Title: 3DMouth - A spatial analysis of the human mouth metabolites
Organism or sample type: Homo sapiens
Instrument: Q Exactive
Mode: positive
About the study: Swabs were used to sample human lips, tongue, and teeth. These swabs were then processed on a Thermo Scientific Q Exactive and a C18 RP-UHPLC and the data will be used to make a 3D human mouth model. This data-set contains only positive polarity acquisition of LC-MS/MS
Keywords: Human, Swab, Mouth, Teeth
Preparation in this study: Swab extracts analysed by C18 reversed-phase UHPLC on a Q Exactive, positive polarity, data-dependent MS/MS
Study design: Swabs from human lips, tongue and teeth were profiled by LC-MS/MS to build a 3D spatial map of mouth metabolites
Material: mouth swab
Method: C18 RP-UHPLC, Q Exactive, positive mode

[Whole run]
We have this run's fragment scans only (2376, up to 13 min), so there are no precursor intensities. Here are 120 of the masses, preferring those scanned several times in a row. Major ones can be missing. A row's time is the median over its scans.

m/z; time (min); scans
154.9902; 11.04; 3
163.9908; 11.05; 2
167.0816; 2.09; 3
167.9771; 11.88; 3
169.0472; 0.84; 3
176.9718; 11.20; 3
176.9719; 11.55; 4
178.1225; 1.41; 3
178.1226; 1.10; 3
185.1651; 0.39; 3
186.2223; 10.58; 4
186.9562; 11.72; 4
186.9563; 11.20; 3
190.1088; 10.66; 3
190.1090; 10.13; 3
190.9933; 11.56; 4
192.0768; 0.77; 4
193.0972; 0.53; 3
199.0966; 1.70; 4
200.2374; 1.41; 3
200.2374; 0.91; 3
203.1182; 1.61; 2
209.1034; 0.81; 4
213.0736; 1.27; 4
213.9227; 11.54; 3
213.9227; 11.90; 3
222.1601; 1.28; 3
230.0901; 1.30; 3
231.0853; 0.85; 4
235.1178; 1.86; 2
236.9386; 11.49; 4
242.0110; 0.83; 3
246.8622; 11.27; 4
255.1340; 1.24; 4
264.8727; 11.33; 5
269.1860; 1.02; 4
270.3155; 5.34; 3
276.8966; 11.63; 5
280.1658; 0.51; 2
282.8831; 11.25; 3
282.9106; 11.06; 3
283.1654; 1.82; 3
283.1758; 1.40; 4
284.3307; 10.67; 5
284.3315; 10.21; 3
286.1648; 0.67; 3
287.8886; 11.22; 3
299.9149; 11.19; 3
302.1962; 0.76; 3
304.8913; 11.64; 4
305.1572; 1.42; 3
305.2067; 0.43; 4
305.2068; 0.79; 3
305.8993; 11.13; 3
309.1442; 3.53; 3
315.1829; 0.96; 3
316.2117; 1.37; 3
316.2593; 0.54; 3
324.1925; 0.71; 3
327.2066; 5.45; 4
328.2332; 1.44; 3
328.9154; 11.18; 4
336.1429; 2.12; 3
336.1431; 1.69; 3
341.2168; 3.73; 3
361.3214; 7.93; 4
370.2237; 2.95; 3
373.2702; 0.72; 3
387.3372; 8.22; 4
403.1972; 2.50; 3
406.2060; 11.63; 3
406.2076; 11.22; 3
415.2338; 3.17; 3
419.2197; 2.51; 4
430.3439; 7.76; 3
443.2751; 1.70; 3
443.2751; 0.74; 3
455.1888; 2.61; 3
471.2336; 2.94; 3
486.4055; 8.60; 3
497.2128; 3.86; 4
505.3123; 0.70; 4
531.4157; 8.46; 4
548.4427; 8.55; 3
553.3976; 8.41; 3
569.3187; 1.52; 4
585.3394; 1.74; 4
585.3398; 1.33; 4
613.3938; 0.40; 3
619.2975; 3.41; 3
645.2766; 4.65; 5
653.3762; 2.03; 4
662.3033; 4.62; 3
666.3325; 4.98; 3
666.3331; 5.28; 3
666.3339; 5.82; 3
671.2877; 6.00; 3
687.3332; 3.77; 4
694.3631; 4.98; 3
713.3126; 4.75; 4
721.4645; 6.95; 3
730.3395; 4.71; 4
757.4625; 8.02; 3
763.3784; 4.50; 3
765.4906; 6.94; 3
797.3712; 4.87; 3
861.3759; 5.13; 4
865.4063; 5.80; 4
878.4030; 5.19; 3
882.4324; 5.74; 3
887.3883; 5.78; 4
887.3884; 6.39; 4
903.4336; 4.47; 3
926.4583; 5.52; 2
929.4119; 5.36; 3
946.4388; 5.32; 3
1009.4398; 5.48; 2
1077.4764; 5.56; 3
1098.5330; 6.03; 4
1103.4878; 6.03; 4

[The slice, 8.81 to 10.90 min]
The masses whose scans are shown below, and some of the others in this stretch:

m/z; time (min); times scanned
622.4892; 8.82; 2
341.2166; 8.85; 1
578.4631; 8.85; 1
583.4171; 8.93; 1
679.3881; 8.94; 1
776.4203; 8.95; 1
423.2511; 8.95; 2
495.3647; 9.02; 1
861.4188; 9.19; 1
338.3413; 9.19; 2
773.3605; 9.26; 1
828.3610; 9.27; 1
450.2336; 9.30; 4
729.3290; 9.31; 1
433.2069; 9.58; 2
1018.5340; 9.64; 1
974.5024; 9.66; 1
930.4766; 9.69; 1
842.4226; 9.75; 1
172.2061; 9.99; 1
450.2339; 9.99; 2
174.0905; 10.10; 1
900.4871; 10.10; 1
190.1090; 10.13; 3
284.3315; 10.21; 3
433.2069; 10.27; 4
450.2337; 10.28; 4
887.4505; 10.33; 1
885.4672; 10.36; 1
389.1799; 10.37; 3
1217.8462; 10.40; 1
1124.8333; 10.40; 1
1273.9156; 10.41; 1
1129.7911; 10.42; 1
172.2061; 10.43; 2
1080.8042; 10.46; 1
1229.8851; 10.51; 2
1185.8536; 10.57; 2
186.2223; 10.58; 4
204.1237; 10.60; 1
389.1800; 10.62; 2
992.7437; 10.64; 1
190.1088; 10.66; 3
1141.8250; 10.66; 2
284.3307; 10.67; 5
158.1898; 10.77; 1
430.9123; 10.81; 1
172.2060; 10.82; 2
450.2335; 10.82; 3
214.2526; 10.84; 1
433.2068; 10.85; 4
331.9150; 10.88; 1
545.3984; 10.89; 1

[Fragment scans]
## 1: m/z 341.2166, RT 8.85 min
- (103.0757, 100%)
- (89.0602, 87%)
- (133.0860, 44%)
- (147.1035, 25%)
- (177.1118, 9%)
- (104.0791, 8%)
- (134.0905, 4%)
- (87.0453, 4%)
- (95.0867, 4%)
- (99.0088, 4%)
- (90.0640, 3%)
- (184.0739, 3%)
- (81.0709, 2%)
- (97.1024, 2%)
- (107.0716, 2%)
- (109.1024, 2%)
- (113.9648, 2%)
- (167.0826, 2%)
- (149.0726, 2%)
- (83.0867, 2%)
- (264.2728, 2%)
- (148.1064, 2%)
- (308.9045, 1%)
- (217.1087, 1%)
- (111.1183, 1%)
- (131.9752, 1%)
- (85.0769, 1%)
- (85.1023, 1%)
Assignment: Tentatively COCCOCCOCCOCCOCCOCCOCCO or a related isomer (C15H32O8, [M+H]+). Likely class: Organooxygen compounds.
Possible structures for C15H32O8 [M+H]+ (probability): COCCOCCOCCOCCOCCOCCOCCO, p=0.40 | other, p=0.60

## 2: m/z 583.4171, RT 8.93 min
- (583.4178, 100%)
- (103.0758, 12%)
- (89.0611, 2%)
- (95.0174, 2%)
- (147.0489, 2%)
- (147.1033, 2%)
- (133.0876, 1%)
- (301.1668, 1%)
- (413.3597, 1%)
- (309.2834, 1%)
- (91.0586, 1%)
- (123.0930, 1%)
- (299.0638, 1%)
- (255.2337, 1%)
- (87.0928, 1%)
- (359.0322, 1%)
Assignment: Assigned product ions: 301.1668 C15H25O6+, 147.1033 C7H15O3+, 103.0758 C5H11O2+. Likely formula C31H60O8 ([M+Na]+, ion C31H60NaO8+).
Possible structures for C31H60O8 [M+Na]+ (probability): CCCCCCCCC=CCCCCCCCC(=O)OCCOCCOCCOCCOCCOCCOC (in silico), p=0.19 | other, p=0.81

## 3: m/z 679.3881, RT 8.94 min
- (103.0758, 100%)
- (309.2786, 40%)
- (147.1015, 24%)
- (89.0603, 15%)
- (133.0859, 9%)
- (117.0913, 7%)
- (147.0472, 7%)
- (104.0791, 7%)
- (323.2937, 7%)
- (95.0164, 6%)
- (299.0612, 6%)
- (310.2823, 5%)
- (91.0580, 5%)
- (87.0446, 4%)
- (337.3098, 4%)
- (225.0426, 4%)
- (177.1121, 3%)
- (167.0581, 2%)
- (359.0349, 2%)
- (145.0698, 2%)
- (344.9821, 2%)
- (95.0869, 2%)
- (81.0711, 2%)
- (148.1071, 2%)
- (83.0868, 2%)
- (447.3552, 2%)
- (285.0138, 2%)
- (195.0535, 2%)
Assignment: Peaks explained: 309.2786 C20H37O2+, 147.1015 C7H15O3+, 103.0758 C5H11O2+, 89.0603 C4H9O2+. Ion formula probably C33H59O14+.
Possible structures for C33H58O14 [M+H]+ (probability): COCCOCCOCCOc1cc(COC(C)=O)cc(OCCOCCOCCOC)c1OCCOCCOCCOC(C)(C)C, p=0.15 | other, p=0.85

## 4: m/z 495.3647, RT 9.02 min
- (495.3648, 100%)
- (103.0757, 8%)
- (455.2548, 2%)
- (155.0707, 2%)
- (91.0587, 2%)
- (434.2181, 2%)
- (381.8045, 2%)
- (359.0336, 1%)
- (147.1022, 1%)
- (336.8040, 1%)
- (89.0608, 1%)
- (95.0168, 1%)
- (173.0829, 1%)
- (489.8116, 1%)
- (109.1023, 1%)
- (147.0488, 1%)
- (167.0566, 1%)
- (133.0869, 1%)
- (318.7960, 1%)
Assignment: Tentatively CCCCCCCCC=CCCCCCCCC(=O)OCCOCCOCCOCCOC or a related isomer (C27H52O6, [M+Na]+). Another ion of the same compound would help confirm this.

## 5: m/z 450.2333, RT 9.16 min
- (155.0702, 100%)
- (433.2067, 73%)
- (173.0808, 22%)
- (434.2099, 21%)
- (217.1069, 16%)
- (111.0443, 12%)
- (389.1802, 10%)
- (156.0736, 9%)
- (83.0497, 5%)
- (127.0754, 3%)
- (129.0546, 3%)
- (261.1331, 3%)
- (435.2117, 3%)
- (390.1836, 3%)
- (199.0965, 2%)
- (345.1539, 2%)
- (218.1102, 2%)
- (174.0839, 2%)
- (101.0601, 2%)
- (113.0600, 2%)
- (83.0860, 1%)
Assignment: [M+NH4]+ of C20H32O10, probably 1,4,7,14,17,20-hexaoxacyclohexacosane-8,13,21,26-tetrone, O=C1CCCCC(=O)OCCOCCOC(=O)CCCCC(=O)OCCOCCO1. Likely class: Carboxylic acids and derivatives.
Possible structures for C20H32O10 [M+NH4]+ (probability): 1,4,7,14,17,20-hexaoxacyclohexacosane-8,13,21,26-tetrone, O=C1CCCCC(=O)OCCOCCOC(=O)CCCCC(=O)OCCOCCO1, p=0.74 | other, p=0.26

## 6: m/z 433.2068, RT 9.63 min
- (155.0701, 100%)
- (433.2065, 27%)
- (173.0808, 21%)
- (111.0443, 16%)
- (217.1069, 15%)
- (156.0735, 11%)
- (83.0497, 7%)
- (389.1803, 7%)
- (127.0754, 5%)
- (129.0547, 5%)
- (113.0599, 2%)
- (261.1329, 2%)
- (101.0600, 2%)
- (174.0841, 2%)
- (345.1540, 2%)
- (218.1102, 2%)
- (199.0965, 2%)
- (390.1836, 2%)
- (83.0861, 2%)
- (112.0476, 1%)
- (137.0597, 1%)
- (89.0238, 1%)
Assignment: [M+H]+ of C20H32O10; best candidate, uncertain: 1,4,7,14,17,20-hexaoxacyclohexacosane-8,13,21,26-tetrone, O=C1CCCCC(=O)OCCOCCOC(=O)CCCCC(=O)OCCOCCO1. Likely class: Carboxylic acids and derivatives.
Possible structures for C20H32O10 [M+H]+ (probability): 1,4,7,14,17,20-hexaoxacyclohexacosane-8,13,21,26-tetrone, O=C1CCCCC(=O)OCCOCCOC(=O)CCCCC(=O)OCCOCCO1, p=0.67 | other, p=0.33

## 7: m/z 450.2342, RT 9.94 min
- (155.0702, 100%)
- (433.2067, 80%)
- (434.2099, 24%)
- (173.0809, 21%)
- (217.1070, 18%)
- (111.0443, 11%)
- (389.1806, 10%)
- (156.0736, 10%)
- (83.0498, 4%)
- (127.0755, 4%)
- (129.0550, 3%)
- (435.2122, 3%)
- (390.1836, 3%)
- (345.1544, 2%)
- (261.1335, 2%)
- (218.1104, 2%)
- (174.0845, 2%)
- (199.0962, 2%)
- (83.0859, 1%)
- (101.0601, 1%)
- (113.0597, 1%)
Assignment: Assigned ions: 433.2067 C20H33O10+, 217.1070 C10H17O5+, 111.0443 C6H7O2+. [M+NH4]+ of C20H32O10, probably 1,4,7,14,17,20-hexaoxacyclohexacosane-8,13,21,26-tetrone, O=C1CCCCC(=O)OCCOCCOC(=O)CCCCC(=O)OCCOCCO1. Likely class: Carboxylic acids and derivatives.
Possible structures for C20H32O10 [M+NH4]+ (probability): 1,4,7,14,17,20-hexaoxacyclohexacosane-8,13,21,26-tetrone, O=C1CCCCC(=O)OCCOCCOC(=O)CCCCC(=O)OCCOCCO1, p=0.74 | other, p=0.26

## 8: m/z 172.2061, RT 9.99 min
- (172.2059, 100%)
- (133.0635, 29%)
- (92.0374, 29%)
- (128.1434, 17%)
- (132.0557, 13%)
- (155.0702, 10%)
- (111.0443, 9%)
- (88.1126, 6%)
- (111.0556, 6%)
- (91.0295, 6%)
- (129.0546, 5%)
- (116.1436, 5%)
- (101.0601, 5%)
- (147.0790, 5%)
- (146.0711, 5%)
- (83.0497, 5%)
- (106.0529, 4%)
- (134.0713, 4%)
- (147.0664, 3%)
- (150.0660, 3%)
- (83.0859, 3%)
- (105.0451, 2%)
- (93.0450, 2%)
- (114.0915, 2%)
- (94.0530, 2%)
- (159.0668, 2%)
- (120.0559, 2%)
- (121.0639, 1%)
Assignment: Ion formula probably C11H26N+. This spectrum alone may not be enough to confirm it.

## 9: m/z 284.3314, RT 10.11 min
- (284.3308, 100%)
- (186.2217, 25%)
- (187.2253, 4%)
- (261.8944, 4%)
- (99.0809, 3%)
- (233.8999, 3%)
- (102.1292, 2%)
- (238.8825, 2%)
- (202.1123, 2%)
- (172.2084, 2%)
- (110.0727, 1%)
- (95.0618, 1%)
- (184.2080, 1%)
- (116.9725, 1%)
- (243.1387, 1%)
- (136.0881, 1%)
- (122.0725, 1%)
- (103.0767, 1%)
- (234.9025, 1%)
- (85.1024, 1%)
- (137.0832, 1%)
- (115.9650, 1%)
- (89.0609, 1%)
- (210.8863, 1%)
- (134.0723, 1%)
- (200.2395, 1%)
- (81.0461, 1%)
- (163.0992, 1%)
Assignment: Ion formula probably C19H42N+. A better scan would help confirm this.

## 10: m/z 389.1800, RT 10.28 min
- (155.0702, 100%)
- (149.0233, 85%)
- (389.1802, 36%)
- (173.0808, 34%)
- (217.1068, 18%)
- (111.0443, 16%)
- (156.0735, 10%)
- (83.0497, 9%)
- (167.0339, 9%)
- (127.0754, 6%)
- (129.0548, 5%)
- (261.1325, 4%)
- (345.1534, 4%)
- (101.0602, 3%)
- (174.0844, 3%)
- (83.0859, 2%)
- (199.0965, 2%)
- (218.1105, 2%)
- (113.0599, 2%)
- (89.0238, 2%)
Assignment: Assigned product ions: 217.1068 C10H17O5+, 149.0233 C8H5O3+. [M+H]+ of C18H28O9; best candidate, uncertain: 1,4,7,14,17-pentaoxacyclotricosane-8,13,18,23-tetrone, O=C1CCCCC(=O)OCCOC(=O)CCCCC(=O)OCCOCCO1.
Possible structures for C18H28O9 [M+H]+ (probability): 1,4,7,14,17-pentaoxacyclotricosane-8,13,18,23-tetrone, O=C1CCCCC(=O)OCCOC(=O)CCCCC(=O)OCCOCCO1, p=0.65 | other, p=0.35

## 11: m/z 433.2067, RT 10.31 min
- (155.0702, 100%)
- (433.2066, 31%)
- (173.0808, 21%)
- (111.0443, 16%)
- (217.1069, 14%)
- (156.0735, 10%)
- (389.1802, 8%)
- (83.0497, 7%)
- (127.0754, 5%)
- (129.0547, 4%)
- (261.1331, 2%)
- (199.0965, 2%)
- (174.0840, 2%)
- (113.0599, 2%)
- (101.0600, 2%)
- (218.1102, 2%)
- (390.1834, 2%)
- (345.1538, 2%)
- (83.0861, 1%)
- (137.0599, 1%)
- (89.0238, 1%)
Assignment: Assigned ions: 389.1802 C18H29O9+, 217.1069 C10H17O5+, 111.0443 C6H7O2+, 83.0497 C5H7O+. [M+H]+ of C20H32O10; best candidate, uncertain: 1,4,7,14,17,20-hexaoxacyclohexacosane-8,13,21,26-tetrone, O=C1CCCCC(=O)OCCOCCOC(=O)CCCCC(=O)OCCOCCO1. Likely class: Carboxylic acids and derivatives.
Possible structures for C20H32O10 [M+H]+ (probability): 1,4,7,14,17,20-hexaoxacyclohexacosane-8,13,21,26-tetrone, O=C1CCCCC(=O)OCCOCCOC(=O)CCCCC(=O)OCCOCCO1, p=0.67 | other, p=0.33

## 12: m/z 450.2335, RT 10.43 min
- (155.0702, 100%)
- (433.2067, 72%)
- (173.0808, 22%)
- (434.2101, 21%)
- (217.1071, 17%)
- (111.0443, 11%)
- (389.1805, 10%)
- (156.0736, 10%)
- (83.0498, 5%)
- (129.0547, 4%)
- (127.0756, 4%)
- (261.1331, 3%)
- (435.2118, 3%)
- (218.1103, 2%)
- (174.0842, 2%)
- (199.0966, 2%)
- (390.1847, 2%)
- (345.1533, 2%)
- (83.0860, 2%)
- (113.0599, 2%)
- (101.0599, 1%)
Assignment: Peaks explained: 433.2067 C20H33O10+, 389.1805 C18H29O9+, 217.1071 C10H17O5+, 111.0443 C6H7O2+. [M+NH4]+ of C20H32O10, probably 1,4,7,14,17,20-hexaoxacyclohexacosane-8,13,21,26-tetrone, O=C1CCCCC(=O)OCCOCCOC(=O)CCCCC(=O)OCCOCCO1. Likely class: Carboxylic acids and derivatives.
Possible structures for C20H32O10 [M+NH4]+ (probability): 1,4,7,14,17,20-hexaoxacyclohexacosane-8,13,21,26-tetrone, O=C1CCCCC(=O)OCCOCCOC(=O)CCCCC(=O)OCCOCCO1, p=0.74 | other, p=0.26

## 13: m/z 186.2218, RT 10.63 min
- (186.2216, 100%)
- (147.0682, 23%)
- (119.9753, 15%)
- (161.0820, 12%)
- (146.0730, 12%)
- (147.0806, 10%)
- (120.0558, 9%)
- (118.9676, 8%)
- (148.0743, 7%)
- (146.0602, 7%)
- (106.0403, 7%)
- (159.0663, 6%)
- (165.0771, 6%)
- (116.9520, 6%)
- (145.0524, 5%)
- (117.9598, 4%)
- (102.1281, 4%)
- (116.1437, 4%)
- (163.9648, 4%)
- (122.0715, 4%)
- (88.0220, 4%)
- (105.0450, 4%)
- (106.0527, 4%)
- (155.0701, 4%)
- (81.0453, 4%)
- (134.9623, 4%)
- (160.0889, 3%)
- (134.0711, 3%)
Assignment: Ion formula probably C12H28N+. May be an in-source fragment.

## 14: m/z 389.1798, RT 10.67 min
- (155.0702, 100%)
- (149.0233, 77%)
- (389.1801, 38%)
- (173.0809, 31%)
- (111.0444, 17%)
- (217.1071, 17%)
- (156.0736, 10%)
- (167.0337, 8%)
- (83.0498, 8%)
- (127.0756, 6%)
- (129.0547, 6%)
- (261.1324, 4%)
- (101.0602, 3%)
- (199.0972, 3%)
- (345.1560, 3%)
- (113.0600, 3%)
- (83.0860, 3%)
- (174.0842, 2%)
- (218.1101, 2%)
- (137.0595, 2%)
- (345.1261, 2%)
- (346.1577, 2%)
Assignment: [M+H]+ of C18H28O9; best candidate, uncertain: 1,4,7,14,17-pentaoxacyclotricosane-8,13,18,23-tetrone, O=C1CCCCC(=O)OCCOC(=O)CCCCC(=O)OCCOCCO1.
Possible structures for C18H28O9 [M+H]+ (probability): 1,4,7,14,17-pentaoxacyclotricosane-8,13,18,23-tetrone, O=C1CCCCC(=O)OCCOC(=O)CCCCC(=O)OCCOCCO1, p=0.65 | other, p=0.35

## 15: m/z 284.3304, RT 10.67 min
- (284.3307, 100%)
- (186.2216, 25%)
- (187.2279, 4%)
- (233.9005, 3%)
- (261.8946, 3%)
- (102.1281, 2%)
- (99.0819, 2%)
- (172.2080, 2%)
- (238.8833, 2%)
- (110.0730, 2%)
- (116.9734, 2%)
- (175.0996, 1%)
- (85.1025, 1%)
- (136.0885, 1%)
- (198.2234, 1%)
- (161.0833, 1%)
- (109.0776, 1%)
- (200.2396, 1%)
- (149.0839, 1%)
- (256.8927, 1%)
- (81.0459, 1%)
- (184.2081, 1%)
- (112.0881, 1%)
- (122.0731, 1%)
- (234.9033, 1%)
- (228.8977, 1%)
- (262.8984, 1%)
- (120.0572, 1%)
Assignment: Ion formula probably C19H42N+. A better scan would help confirm this.

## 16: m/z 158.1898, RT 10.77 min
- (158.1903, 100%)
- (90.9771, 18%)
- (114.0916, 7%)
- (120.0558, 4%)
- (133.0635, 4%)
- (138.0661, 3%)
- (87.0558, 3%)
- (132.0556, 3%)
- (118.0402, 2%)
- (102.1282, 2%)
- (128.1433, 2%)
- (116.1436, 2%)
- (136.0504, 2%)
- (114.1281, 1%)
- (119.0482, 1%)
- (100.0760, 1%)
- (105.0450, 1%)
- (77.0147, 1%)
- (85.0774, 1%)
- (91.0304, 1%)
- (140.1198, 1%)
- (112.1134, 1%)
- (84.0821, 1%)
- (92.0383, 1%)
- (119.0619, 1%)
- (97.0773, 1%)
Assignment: Likely inorganic or metal-containing ion. A better scan would help confirm this.

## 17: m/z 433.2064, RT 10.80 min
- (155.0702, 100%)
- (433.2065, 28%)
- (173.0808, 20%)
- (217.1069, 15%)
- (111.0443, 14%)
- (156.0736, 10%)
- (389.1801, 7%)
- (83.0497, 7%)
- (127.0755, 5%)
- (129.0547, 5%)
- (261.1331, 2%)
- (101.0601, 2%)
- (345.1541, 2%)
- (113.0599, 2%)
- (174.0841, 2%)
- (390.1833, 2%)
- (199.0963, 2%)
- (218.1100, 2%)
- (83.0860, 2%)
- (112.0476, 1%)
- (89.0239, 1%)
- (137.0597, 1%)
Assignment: Fragment formulas: 389.1801 C18H29O9+, 217.1069 C10H17O5+, 111.0443 C6H7O2+, 83.0497 C5H7O+. [M+H]+ of C20H32O10; best candidate, uncertain: 1,4,7,14,17,20-hexaoxacyclohexacosane-8,13,21,26-tetrone, O=C1CCCCC(=O)OCCOCCOC(=O)CCCCC(=O)OCCOCCO1. Likely class: Carboxylic acids and derivatives.
Possible structures for C20H32O10 [M+H]+ (probability): 1,4,7,14,17,20-hexaoxacyclohexacosane-8,13,21,26-tetrone, O=C1CCCCC(=O)OCCOCCOC(=O)CCCCC(=O)OCCOCCO1, p=0.67 | other, p=0.33

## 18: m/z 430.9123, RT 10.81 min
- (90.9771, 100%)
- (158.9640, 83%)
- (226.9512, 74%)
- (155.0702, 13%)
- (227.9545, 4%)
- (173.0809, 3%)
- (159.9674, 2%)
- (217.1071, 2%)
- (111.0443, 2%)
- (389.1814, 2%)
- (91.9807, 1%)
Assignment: Likely salt cluster ion.

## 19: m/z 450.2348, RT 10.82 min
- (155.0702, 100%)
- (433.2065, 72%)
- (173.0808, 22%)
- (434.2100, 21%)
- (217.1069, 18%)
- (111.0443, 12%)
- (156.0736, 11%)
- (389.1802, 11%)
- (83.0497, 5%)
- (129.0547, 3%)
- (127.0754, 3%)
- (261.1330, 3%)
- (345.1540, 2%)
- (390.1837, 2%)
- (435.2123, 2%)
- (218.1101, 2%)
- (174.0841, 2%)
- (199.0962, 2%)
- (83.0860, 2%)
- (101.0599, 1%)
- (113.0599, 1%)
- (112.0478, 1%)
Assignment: [M+NH4]+ of C20H32O10, probably 1,4,7,14,17,20-hexaoxacyclohexacosane-8,13,21,26-tetrone, O=C1CCCCC(=O)OCCOCCOC(=O)CCCCC(=O)OCCOCCO1. Likely class: Carboxylic acids and derivatives.
Possible structures for C20H32O10 [M+NH4]+ (probability): 1,4,7,14,17,20-hexaoxacyclohexacosane-8,13,21,26-tetrone, O=C1CCCCC(=O)OCCOCCOC(=O)CCCCC(=O)OCCOCCO1, p=0.74 | other, p=0.26

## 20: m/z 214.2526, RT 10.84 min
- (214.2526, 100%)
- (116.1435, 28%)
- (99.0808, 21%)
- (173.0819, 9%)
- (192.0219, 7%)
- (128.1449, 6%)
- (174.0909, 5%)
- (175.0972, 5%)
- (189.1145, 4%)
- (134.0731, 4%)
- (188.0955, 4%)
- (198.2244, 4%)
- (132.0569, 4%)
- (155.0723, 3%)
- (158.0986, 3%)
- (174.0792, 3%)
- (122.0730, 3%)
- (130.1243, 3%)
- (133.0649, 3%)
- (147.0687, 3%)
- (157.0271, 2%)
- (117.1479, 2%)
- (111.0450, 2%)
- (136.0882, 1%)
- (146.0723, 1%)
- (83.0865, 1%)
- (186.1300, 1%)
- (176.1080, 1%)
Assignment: Ion formula probably C14H32N+. A better scan would help confirm this.

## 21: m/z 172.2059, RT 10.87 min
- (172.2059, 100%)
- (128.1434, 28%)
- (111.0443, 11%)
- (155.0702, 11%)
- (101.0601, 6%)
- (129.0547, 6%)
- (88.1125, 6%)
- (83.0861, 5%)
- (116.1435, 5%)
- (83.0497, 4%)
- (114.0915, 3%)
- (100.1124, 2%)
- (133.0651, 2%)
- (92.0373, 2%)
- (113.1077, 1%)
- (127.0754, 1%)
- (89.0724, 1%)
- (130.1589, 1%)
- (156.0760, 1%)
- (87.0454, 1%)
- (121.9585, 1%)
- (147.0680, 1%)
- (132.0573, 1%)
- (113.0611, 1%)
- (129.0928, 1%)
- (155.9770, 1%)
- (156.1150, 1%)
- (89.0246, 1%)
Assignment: Likely formula C11H25N ([M+H]+, ion C11H26N+). Likely class: Organonitrogen compounds. A better scan would help confirm this.

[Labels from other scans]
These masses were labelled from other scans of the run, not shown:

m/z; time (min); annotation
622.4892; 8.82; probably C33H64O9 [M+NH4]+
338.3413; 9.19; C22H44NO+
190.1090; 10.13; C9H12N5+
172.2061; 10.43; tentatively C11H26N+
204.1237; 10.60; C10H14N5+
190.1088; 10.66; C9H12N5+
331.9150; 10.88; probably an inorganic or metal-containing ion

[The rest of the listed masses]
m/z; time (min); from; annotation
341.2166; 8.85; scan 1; tentatively COCCOCCOCCOCCOCCOCCOCCO or an isomer, C15H32O8 [M+H]+, usually a lab contaminant
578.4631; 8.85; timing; probably [M+NH4]+ of the molecule that gives 583.4171 (C31H60O8)
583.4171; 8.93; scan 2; probably C31H60O8 [M+Na]+
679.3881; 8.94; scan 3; tentatively C33H59O14+
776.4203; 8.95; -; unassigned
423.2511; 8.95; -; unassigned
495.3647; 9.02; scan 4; tentatively CCCCCCCCC=CCCCCCCCC(=O)OCCOCCOCCOCCOC or an isomer, C27H52O6 [M+Na]+, usually a lab contaminant
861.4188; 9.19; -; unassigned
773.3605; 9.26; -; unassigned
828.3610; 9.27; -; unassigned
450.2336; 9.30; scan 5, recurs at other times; likely 1,4,7,14,17,20-hexaoxacyclohexacosane-8,13,21,26-tetrone, C20H32O10 [M+NH4]+, usually a lab contaminant (perhaps background, or a peak's tail)
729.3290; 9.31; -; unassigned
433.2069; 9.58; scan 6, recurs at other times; tentatively 1,4,7,14,17,20-hexaoxacyclohexacosane-8,13,21,26-tetrone, C20H32O10 [M+H]+, usually a lab contaminant (perhaps background, or a peak's tail)
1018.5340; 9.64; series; likely a PEG-type polymer or detergent, in a series with steps of C2H4O
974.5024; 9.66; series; likely a PEG-type polymer or detergent, in a series with steps of C2H4O
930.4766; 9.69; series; likely a PEG-type polymer or detergent, in a series with steps of C2H4O
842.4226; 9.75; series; likely a PEG-type polymer or detergent, in a series with steps of C2H4O
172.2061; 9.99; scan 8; tentatively C11H26N+
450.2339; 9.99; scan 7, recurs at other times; likely 1,4,7,14,17,20-hexaoxacyclohexacosane-8,13,21,26-tetrone, C20H32O10 [M+NH4]+, usually a lab contaminant (perhaps background, or a peak's tail)
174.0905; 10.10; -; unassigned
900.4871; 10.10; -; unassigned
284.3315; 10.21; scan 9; tentatively C19H42N+
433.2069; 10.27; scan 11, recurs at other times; tentatively 1,4,7,14,17,20-hexaoxacyclohexacosane-8,13,21,26-tetrone, C20H32O10 [M+H]+, usually a lab contaminant (perhaps background, or a peak's tail)
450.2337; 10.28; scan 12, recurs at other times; likely 1,4,7,14,17,20-hexaoxacyclohexacosane-8,13,21,26-tetrone, C20H32O10 [M+NH4]+, usually a lab contaminant (perhaps background, or a peak's tail)
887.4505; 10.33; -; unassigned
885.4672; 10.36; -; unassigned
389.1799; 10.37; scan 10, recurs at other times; tentatively 1,4,7,14,17-pentaoxacyclotricosane-8,13,18,23-tetrone, C18H28O9 [M+H]+, usually a lab contaminant (perhaps background, or a peak's tail)
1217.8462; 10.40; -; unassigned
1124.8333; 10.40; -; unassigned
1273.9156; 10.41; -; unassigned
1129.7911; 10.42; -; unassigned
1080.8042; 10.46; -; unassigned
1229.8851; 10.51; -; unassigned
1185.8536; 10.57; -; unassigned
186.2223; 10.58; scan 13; tentatively C12H28N+
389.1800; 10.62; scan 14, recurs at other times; tentatively 1,4,7,14,17-pentaoxacyclotricosane-8,13,18,23-tetrone, C18H28O9 [M+H]+, usually a lab contaminant (perhaps background, or a peak's tail)
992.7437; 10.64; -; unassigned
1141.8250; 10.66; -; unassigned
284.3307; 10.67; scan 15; tentatively C19H42N+
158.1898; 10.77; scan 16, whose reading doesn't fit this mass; unassigned
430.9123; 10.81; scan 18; probably a salt cluster ion
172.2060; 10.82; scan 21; probably C11H25N [M+H]+
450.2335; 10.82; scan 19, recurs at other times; likely 1,4,7,14,17,20-hexaoxacyclohexacosane-8,13,21,26-tetrone, C20H32O10 [M+NH4]+, usually a lab contaminant (perhaps background, or a peak's tail)
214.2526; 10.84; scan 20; tentatively C14H32N+
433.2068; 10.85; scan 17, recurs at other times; tentatively 1,4,7,14,17,20-hexaoxacyclohexacosane-8,13,21,26-tetrone, C20H32O10 [M+H]+, usually a lab contaminant (perhaps background, or a peak's tail)
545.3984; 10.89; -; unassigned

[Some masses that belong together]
- At 8.93 min, 2 masses probably come from one molecule, C31H60O8: 583.4171 [M+Na]+ and 578.4631 [M+NH4]+.